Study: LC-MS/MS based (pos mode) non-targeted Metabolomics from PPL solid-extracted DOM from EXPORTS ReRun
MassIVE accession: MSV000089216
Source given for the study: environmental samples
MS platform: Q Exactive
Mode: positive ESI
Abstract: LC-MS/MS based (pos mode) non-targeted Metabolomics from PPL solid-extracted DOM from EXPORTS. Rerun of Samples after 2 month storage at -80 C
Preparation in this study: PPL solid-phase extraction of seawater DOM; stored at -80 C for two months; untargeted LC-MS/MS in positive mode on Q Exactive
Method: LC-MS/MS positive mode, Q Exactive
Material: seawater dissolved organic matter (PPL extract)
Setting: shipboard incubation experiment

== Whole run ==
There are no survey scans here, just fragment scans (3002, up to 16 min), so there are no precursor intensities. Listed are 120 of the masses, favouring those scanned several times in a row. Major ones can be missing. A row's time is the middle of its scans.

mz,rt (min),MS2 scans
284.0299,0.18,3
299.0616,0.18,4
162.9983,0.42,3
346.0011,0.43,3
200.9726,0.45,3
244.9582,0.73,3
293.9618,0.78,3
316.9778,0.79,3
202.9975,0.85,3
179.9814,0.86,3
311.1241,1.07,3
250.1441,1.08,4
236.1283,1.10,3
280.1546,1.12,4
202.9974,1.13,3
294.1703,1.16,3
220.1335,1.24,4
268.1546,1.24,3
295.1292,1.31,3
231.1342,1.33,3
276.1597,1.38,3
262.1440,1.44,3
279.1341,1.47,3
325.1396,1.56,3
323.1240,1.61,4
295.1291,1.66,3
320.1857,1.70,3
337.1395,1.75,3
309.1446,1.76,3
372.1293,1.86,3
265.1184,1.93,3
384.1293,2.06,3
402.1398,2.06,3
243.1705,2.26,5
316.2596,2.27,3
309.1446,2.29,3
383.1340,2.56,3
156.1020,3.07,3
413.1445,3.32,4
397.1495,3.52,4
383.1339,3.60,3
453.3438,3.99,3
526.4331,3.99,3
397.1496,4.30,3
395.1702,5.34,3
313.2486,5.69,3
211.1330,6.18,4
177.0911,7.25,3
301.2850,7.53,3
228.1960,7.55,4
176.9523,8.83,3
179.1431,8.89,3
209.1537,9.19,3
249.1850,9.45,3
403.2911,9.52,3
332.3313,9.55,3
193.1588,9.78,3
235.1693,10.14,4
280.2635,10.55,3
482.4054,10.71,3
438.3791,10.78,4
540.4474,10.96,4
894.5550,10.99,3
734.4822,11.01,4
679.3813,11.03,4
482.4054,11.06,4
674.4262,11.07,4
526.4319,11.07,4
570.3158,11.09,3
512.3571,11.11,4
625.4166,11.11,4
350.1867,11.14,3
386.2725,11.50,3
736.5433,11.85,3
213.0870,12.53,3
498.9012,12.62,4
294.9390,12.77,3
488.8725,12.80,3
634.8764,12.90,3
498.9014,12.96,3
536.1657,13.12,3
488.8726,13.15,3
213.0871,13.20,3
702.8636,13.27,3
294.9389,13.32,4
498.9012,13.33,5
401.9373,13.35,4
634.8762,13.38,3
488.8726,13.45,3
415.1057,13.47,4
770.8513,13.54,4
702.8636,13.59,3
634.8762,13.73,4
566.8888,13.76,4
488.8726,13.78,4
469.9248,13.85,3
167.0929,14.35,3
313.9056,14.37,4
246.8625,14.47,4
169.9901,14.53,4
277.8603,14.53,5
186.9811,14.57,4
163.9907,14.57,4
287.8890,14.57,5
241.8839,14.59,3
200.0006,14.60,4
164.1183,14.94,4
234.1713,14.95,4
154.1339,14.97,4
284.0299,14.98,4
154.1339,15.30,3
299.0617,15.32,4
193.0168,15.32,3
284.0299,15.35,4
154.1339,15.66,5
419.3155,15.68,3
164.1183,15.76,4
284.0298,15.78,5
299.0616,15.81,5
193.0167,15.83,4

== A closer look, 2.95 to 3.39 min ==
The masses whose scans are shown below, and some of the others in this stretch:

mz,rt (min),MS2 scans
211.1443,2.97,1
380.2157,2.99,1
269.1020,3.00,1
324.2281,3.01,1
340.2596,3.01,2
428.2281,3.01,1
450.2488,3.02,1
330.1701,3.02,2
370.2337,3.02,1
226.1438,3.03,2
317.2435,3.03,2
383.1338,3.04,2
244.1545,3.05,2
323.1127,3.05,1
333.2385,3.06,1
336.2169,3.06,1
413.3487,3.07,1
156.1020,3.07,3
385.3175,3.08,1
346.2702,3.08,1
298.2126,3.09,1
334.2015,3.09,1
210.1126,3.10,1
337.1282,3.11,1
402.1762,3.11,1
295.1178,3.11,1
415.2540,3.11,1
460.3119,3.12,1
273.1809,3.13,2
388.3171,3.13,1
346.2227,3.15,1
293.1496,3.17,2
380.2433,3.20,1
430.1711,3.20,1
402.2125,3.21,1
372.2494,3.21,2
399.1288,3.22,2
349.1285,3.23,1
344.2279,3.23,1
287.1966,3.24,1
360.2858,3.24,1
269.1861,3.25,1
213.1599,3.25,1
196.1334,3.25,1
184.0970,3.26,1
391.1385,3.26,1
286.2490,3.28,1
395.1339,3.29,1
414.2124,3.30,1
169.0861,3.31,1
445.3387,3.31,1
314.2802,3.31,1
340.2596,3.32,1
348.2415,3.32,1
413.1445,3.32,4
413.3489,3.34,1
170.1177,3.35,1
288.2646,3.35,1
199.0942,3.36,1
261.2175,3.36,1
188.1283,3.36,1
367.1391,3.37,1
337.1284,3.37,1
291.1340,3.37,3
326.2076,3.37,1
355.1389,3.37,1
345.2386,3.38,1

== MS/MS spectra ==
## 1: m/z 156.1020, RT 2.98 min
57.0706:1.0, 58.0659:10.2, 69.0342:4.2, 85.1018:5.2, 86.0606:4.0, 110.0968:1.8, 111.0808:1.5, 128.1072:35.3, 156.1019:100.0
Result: Ion C8H14NO2+, likely [M+H]+ of C8H13NO2; structure open. Confidence 0.89.
Annotated peaks: 156.1019 C8H14NO2+ precursor | 128.1072 C7H14NO+ loss of CO | 111.0808 C7H11O+ loss of CH3NO | 110.0968 C7H12N+ loss of CH2O2 | 86.0606 C4H8NO+ loss of C4H6O | 85.1018 C6H13+ loss of C2HNO2 | 69.0342 C4H5O+ loss of C4H9NO | 58.0659 C3H8N+ loss of C5H6O2
Structure candidates for C8H13NO2 [M+H]+, most likely first: 0.12 3,3,4,4-tetramethylpyrrolidine-2,5-dione, CC1(C)C(=O)NC(=O)C1(C)C | 0.03 3-methyl-4-propan-2-ylpyrrolidine-2,5-dione, CC(C)C1C(=O)NC(=O)C1C | 0.85 something else

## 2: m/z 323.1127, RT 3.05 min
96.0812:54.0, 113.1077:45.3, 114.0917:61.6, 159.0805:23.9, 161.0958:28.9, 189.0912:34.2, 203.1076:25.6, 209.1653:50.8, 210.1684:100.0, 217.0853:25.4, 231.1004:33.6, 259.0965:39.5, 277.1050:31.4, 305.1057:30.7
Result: Best ion formula, uncertain: C16H19O7+. This scan alone may not settle the call.

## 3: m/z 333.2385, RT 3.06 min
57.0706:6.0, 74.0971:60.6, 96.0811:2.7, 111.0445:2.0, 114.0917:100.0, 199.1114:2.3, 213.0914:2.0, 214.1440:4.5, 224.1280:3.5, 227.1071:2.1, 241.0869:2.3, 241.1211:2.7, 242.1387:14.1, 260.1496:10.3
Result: Ion C16H33N2O5+, likely [M+NH4]+ of C16H29NO5; structure open. Confidence 0.86. Likely class: Fatty Acyls.
Annotated peaks: 260.1496 C12H22NO5+ loss of C4H11N | 214.1440 C11H20NO3+ loss of C5H13NO2 | 114.0917 C6H12NO+ | 74.0971 C4H12N+ | 57.0706 C4H9+

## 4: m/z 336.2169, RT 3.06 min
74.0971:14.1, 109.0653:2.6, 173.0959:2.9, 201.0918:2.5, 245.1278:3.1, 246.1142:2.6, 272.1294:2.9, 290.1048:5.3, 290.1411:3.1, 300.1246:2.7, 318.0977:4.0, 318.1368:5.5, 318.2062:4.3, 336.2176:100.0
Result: Ion C19H30NO4+, likely [M+H]+ of C19H29NO4; structure open.

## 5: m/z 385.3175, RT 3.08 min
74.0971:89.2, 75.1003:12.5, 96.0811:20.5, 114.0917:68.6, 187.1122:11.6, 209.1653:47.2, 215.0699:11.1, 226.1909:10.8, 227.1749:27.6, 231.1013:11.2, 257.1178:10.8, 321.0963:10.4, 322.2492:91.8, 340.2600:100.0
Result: Precursor loses C2H7N to 340.2600. Low-mass fragments fit 114.0917 C6H12NO+, 96.0811 C6H10N+, 74.0971 C4H12N+. Formula candidates: C20H41N4O3+ 0.40. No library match.

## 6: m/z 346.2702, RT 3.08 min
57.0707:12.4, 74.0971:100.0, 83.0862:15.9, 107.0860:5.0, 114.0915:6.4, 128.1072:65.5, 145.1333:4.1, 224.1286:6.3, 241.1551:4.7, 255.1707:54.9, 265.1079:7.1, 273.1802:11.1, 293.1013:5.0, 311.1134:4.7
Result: Low-mass fragments fit 128.1072 C7H14NO+, 114.0915 C6H12NO+, 83.0862 C6H11+, 74.0971 C4H12N+. Formula candidates: C17H36N3O4+ 0.32. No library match.

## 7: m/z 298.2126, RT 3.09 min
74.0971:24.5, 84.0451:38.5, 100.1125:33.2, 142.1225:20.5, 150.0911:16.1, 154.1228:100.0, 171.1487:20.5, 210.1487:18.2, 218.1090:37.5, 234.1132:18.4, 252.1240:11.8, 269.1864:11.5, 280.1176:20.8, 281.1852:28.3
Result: Ion C15H28N3O3+, likely [M+H]+ of C15H27N3O3; structure open. Confidence 0.83.
Annotated peaks: 269.1864 C14H25N2O3+ loss of CH3N | 210.1487 C12H20NO2+ loss of C3H8N2O | 154.1228 C9H16NO+ loss of C6H12N2O2 | 150.0911 C9H12NO+ loss of C6H16N2O2 | 142.1225 C8H16NO+ loss of C7H12N2O2 | 100.1125 C6H14N+ loss of C9H14N2O3 | 84.0451 C4H6NO+ | 74.0971 C4H12N+

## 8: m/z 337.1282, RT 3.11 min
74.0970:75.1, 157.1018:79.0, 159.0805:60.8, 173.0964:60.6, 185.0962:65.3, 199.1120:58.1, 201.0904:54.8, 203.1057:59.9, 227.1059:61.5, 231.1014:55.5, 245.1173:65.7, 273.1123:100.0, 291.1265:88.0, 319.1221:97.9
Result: Best ion formula, uncertain: C17H21O7+. This scan alone may not settle the call. Confidence 0.85.
Annotated peaks: 273.1123 C16H17O4+ loss of CH2O2 + H2O | 245.1173 C15H17O3+ loss of C2H4O4 | 231.1014 C14H15O3+ loss of C3H6O4 | 199.1120 C14H15O+ loss of C3H6O6 | 185.0962 C13H13O+ loss of C4H8O6 | 173.0964 C12H13O+ loss of C5H8O6 | 159.0805 C11H11O+ loss of C6H10O6 | 157.1018 C12H13+ loss of C5H8O7

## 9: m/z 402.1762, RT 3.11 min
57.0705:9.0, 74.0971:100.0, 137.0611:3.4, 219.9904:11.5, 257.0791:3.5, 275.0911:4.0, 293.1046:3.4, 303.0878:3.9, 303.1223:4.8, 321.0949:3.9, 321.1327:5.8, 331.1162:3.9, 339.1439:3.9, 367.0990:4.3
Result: Best ion formula, uncertain: C18H28NO9+. Confidence 0.80.
Annotated peaks: 57.0705 C4H9+

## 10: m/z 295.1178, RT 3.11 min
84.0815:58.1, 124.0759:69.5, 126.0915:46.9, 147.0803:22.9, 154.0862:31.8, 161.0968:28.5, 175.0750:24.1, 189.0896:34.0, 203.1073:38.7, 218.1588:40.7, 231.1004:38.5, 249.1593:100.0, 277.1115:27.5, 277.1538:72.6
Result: Low-mass fragments fit 126.0915 C7H12NO+, 124.0759 C7H10NO+, 84.0815 C5H10N+. Formula: undetermined. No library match.

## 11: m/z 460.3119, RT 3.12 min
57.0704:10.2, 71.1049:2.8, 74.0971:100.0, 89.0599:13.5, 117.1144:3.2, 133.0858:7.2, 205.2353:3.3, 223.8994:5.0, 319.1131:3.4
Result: Low-mass fragments fit 89.0599 C4H9O2+, 74.0971 C4H12N+, 57.0704 C4H9+. Formula: undetermined. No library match.

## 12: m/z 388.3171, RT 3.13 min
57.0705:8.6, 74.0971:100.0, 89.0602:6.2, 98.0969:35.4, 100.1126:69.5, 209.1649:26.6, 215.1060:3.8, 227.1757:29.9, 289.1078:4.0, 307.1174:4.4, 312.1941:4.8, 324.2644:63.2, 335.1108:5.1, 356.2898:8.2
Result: Best ion formula, uncertain: C20H42N3O4+. Confidence 0.57.
Annotated peaks: 227.1757 C12H23N2O2+ loss of C8H19NO2 | 209.1649 C12H21N2O+ | 100.1126 C6H14N+ | 98.0969 C6H12N+ | 74.0971 C4H12N+ | 57.0705 C4H9+

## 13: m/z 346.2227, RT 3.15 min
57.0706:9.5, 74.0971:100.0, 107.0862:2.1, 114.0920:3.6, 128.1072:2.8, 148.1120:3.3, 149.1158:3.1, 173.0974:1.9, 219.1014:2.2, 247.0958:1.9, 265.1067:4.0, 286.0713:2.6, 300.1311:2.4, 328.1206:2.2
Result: Best ion formula, uncertain: C17H32NO6+. Confidence 0.57.
Annotated peaks: 74.0971 C4H12N+ | 57.0706 C4H9+
Structure candidates for C17H31NO6 [M+H]+, most likely first: 0.07 CC(C)CNC(=O)C=CCCC(C)OC1OC(CO)C(O)CC1O | 0.06 CC(C)CNC(=O)C=CCCC(C)OC1CC(O)C(O)C(CO)O1 | 0.87 something else

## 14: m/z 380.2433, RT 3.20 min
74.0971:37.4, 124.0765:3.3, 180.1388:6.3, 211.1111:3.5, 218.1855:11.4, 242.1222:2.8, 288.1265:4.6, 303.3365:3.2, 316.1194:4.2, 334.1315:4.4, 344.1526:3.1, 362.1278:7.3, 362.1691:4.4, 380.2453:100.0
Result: Best ion formula, uncertain: C21H34NO5+. Confidence 0.87.
Annotated peaks: 380.2453 C21H34NO5+ precursor | 180.1388 C11H18NO+ | 124.0765 C7H10NO+ | 74.0971 C4H12N+

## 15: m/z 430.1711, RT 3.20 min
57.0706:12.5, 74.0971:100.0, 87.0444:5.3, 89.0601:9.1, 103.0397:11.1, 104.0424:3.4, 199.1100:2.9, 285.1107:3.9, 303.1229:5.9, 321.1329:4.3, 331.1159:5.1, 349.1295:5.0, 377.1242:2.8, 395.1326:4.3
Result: Best ion formula, uncertain: C19H28NO10+. Confidence 0.50.
Annotated peaks: 349.1295 C18H21O7+ | 303.1229 C17H19O5+ | 103.0397 C4H7O3+ | 89.0601 C4H9O2+ | 87.0444 C4H7O2+ | 57.0706 C4H9+

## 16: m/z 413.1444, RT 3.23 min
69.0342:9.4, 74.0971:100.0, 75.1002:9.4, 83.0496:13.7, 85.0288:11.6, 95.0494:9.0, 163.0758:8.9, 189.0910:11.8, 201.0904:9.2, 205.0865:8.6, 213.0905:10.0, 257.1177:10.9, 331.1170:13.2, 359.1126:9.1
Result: Best ion formula, uncertain: C19H25O10+. Much of the strong signal is not assigned to this ion.

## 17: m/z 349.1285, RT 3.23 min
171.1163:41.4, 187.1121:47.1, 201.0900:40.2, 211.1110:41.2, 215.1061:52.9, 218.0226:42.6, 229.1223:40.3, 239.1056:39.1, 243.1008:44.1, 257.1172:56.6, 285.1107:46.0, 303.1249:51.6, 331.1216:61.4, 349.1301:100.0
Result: Best ion formula, uncertain: C18H21O7+. May be an in-source fragment.

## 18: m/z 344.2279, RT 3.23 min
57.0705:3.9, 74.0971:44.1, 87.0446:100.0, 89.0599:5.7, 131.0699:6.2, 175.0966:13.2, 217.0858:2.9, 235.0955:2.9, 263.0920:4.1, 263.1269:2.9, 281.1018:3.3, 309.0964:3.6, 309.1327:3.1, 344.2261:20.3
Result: Best ion formula, uncertain: C14H34NO8+. Confidence 0.65.
Annotated peaks: 344.2261 C14H34NO8+ precursor | 175.0966 C8H15O4+ | 131.0699 C6H11O3+ | 89.0599 C4H9O2+ | 87.0446 C4H7O2+

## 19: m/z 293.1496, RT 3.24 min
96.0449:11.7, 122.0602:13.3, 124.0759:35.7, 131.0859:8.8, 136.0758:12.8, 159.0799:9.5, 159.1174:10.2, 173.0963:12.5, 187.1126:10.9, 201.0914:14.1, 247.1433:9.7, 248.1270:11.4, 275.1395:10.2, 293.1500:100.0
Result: Best ion formula, uncertain: C15H21N2O4+. This scan alone may not settle the call. Confidence 0.82.
Annotated peaks: 293.1500 C15H21N2O4+ precursor | 275.1395 C15H19N2O3+ loss of H2O | 201.0914 C13H13O2+ loss of C2H8N2O2 | 187.1126 C13H15O+ loss of C2H6N2O3 | 173.0963 C12H13O+ loss of C3H8N2O3 | 159.1174 C12H15+ loss of C3H6N2O4 | 136.0758 C8H10NO+ loss of C7H11NO3 | 131.0859 C10H11+ loss of C5H10N2O4 | 124.0759 C7H10NO+ loss of C8H11NO3 | 122.0602 C7H8NO+ loss of C8H13NO3 | 96.0449 C5H6NO+ loss of C10H15NO3

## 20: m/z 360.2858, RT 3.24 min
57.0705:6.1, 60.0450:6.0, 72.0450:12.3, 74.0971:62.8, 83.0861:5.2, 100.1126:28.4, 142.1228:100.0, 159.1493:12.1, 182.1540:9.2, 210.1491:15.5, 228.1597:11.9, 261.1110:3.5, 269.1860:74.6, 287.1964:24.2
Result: Ion C18H38N3O4+, likely [M+NH4]+ of C18H34N2O4; structure open. This scan alone may not settle the call. Confidence 0.82.
Annotated peaks: 287.1964 C14H27N2O4+ loss of C4H11N | 228.1597 C12H22NO3+ loss of C6H16N2O | 182.1540 C11H20NO+ loss of C7H18N2O3 | 159.1493 C8H19N2O+ | 142.1228 C8H16NO+ | 100.1126 C6H14N+ | 83.0861 C6H11+ | 74.0971 C4H12N+ | 72.0450 C3H6NO+ | 60.0450 C2H6NO+ | 57.0705 C4H9+

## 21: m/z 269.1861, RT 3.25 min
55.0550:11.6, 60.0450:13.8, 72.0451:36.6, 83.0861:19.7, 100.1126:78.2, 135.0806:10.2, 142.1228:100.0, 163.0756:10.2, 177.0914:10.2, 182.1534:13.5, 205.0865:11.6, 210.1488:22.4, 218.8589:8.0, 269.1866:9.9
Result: Best ion formula, uncertain: C14H25N2O3+. Confidence 0.75.
Annotated peaks: 269.1866 C14H25N2O3+ precursor | 210.1488 C12H20NO2+ loss of C2H5NO | 177.0914 C11H13O2+ | 142.1228 C8H16NO+ loss of C6H9NO2 | 135.0806 C9H11O+ loss of C5H14N2O2 | 100.1126 C6H14N+ loss of C8H11NO3 | 83.0861 C6H11+ loss of C8H14N2O3 | 72.0451 C3H6NO+ loss of C11H19NO2 | 60.0450 C2H6NO+ | 55.0550 C4H7+

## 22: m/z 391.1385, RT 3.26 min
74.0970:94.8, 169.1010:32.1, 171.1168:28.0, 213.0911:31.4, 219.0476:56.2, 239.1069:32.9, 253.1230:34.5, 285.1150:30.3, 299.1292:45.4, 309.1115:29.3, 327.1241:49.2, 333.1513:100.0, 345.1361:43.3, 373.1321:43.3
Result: Best ion formula, uncertain: C20H23O8+. Confidence 0.87.
Annotated peaks: 327.1241 C19H19O5+ loss of CH2O2 + H2O | 299.1292 C18H19O4+ loss of C2H4O4 | 253.1230 C17H17O2+ loss of C3H6O6 | 239.1069 C16H15O2+ loss of C4H8O6 | 213.0911 C14H13O2+ loss of C6H10O6 | 171.1168 C13H15+ | 169.1010 C13H13+

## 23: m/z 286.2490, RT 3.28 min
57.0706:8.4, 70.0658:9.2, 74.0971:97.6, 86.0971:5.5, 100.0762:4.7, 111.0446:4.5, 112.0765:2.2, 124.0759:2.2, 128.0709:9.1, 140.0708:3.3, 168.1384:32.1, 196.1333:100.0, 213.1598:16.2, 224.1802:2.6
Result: Best ion formula, uncertain: C15H32N3O2+. This ion alone may not settle the call. Confidence 0.66.
Annotated peaks: 213.1598 C11H21N2O2+ loss of C4H11N | 168.1384 C10H18NO+ loss of C5H14N2O | 128.0709 C6H10NO2+ loss of C9H22N2 | 111.0446 C6H7O2+ | 100.0762 C5H10NO+ loss of C10H22N2O | 86.0971 C5H12N+ | 74.0971 C4H12N+ | 70.0658 C4H8N+ | 57.0706 C4H9+

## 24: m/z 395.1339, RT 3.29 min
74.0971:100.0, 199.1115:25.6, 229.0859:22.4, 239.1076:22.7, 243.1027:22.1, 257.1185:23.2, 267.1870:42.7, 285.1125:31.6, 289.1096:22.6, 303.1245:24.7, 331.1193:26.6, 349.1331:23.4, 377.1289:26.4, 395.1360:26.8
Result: Ion C19H23O9+, likely [M+H]+ of C19H22O9; structure open. Confidence 0.91.
Annotated peaks: 395.1360 C19H23O9+ precursor | 331.1193 C18H19O6+ loss of CH2O2 + H2O | 303.1245 C17H19O5+ loss of C2H4O4 | 285.1125 C17H17O4+ loss of C2H6O5 | 257.1185 C16H17O3+ loss of C3H6O6 | 243.1027 C15H15O3+ loss of C4H8O6 | 239.1076 C16H15O2+ loss of C3H8O7 | 229.0859 C14H13O3+ loss of C5H10O6 | 199.1115 C14H15O+ loss of C5H8O8

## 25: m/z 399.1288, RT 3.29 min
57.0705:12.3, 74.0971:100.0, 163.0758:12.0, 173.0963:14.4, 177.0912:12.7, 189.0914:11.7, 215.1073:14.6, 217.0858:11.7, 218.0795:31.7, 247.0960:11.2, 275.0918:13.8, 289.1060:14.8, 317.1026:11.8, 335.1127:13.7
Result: Ion C18H23O10+, likely [M+H]+ of C18H22O10; structure open. Confidence 0.73.
Annotated peaks: 335.1127 C17H19O7+ loss of CH2O2 + H2O | 317.1026 C17H17O6+ | 275.0918 C15H15O5+ loss of C3H8O5 | 217.0858 C13H13O3+ loss of C5H10O7 | 215.1073 C14H15O2+ loss of C4H8O8 | 189.0914 C12H13O2+ | 177.0912 C11H13O2+ | 173.0963 C12H13O+ | 163.0758 C10H11O2+ | 57.0705 C4H9+

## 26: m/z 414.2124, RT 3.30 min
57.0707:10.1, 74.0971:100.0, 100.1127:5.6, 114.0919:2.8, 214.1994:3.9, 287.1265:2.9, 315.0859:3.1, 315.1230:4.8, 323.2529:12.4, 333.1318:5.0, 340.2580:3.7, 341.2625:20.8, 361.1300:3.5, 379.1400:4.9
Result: Best ion formula, uncertain: C20H32NO8+. Confidence 0.51.
Annotated peaks: 315.1230 C18H19O5+ | 100.1127 C6H14N+ | 74.0971 C4H12N+ | 57.0707 C4H9+

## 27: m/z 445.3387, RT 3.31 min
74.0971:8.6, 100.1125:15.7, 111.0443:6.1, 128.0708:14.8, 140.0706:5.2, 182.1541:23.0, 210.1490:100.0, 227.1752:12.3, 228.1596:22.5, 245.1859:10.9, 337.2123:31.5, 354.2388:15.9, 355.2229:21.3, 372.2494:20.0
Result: Low-mass fragments fit 140.0706 C7H10NO2+, 128.0708 C6H10NO2+, 111.0443 C6H7O2+, 100.1125 C6H14N+, 74.0971 C4H12N+. Formula candidates: C22H45N4O5+ 0.25. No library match.

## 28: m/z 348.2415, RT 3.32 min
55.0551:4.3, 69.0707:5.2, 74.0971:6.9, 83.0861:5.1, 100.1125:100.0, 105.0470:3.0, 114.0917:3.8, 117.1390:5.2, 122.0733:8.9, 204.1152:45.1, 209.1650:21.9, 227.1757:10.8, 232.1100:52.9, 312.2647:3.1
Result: Low-mass fragments fit 117.1390 C6H17N2+, 100.1125 C6H14N+, 83.0861 C6H11+, 74.0971 C4H12N+. Formula: undetermined. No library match.

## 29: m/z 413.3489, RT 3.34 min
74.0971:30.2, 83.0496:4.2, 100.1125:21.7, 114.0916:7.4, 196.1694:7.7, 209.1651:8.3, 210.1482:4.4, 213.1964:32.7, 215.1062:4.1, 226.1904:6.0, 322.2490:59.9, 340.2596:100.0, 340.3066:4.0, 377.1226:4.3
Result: Best ion formula, uncertain: C22H45N4O3+. Confidence 0.53.
Annotated peaks: 340.2596 C18H34N3O3+ loss of C4H11N | 213.1964 C12H25N2O+ | 209.1651 C12H21N2O+ | 196.1694 C12H22NO+ | 114.0916 C6H12NO+ | 100.1125 C6H14N+ | 83.0496 C5H7O+ | 74.0971 C4H12N+

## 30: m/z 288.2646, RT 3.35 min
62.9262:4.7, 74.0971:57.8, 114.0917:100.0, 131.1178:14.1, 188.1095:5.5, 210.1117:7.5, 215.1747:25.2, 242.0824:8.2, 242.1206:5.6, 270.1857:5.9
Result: Low-mass fragments fit 131.1178 C6H15N2O+, 114.0917 C6H12NO+. Formula: undetermined. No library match.

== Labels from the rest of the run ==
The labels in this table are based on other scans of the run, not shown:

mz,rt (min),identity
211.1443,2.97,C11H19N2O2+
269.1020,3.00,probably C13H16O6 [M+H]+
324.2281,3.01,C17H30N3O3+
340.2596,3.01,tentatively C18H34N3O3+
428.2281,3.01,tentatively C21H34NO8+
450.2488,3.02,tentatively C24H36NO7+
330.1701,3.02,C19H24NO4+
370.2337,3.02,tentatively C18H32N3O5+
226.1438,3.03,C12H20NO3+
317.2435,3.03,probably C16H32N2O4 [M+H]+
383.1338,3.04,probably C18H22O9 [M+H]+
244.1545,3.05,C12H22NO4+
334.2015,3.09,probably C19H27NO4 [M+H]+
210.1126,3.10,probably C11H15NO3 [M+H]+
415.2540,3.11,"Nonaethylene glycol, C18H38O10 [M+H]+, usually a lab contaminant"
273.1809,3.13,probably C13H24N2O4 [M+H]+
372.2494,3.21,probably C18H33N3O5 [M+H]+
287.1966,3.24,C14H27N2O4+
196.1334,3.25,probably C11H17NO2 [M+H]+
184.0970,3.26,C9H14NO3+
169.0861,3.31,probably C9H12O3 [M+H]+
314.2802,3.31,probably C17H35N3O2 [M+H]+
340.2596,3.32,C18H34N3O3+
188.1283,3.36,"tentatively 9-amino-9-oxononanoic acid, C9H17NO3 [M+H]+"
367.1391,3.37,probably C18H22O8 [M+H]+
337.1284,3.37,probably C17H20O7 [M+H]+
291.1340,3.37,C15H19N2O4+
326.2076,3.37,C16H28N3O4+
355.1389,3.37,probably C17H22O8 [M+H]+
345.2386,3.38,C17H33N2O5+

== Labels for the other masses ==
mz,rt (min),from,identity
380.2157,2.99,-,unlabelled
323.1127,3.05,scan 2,tentatively C16H19O7+
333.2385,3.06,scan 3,probably C16H29NO5 [M+NH4]+
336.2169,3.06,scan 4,probably C19H29NO4 [M+H]+
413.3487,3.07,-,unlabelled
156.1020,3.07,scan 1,probably C8H13NO2 [M+H]+
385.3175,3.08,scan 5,unlabelled
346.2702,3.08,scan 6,unlabelled
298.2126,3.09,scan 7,probably C15H27N3O3 [M+H]+
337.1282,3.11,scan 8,tentatively C17H21O7+
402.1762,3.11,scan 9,tentatively C18H28NO9+
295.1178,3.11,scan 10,unlabelled
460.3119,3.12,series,"probably an ethoxylated polymer, one of a series 44.026 Da apart in neutral mass"
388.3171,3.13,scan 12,tentatively C20H42N3O4+
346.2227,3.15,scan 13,tentatively C17H32NO6+
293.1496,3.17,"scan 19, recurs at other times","tentatively C15H21N2O4+ (perhaps background, or a peak's tail)"
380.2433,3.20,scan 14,tentatively C21H34NO5+
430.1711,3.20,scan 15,tentatively C19H28NO10+
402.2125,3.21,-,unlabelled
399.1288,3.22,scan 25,probably C18H22O10 [M+H]+
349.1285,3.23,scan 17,tentatively C18H21O7+
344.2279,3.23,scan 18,tentatively C14H34NO8+
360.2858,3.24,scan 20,probably C18H34N2O4 [M+NH4]+
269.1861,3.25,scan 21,tentatively C14H25N2O3+
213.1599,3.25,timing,probably [M+NH4]+ of the molecule that gives 196.1334 (C11H17NO2)
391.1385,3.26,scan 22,tentatively C20H23O8+
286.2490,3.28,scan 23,tentatively C15H32N3O2+
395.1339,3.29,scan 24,probably C19H22O9 [M+H]+
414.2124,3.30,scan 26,tentatively C20H32NO8+
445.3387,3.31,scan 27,unlabelled
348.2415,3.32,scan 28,unlabelled
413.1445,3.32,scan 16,tentatively C19H25O10+ (the spectrum may be mixed)
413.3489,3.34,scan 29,tentatively C22H45N4O3+
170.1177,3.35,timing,probably [M+H-H2O]+ of the molecule that gives 188.1283 (tentatively 9-amino-9-oxononanoic acid)
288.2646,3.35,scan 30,unlabelled
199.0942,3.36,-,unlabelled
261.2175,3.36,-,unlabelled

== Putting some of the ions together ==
- At 3.25 min, 2 masses probably come from one molecule, C11H17NO2: 196.1334 [M+H]+ and 213.1599 [M+NH4]+.
- At 3.36 min, 2 masses probably come from one molecule, tentatively 9-amino-9-oxononanoic acid (C9H17NO3): 188.1283 [M+H]+ and 170.1177 [M+H-H2O]+.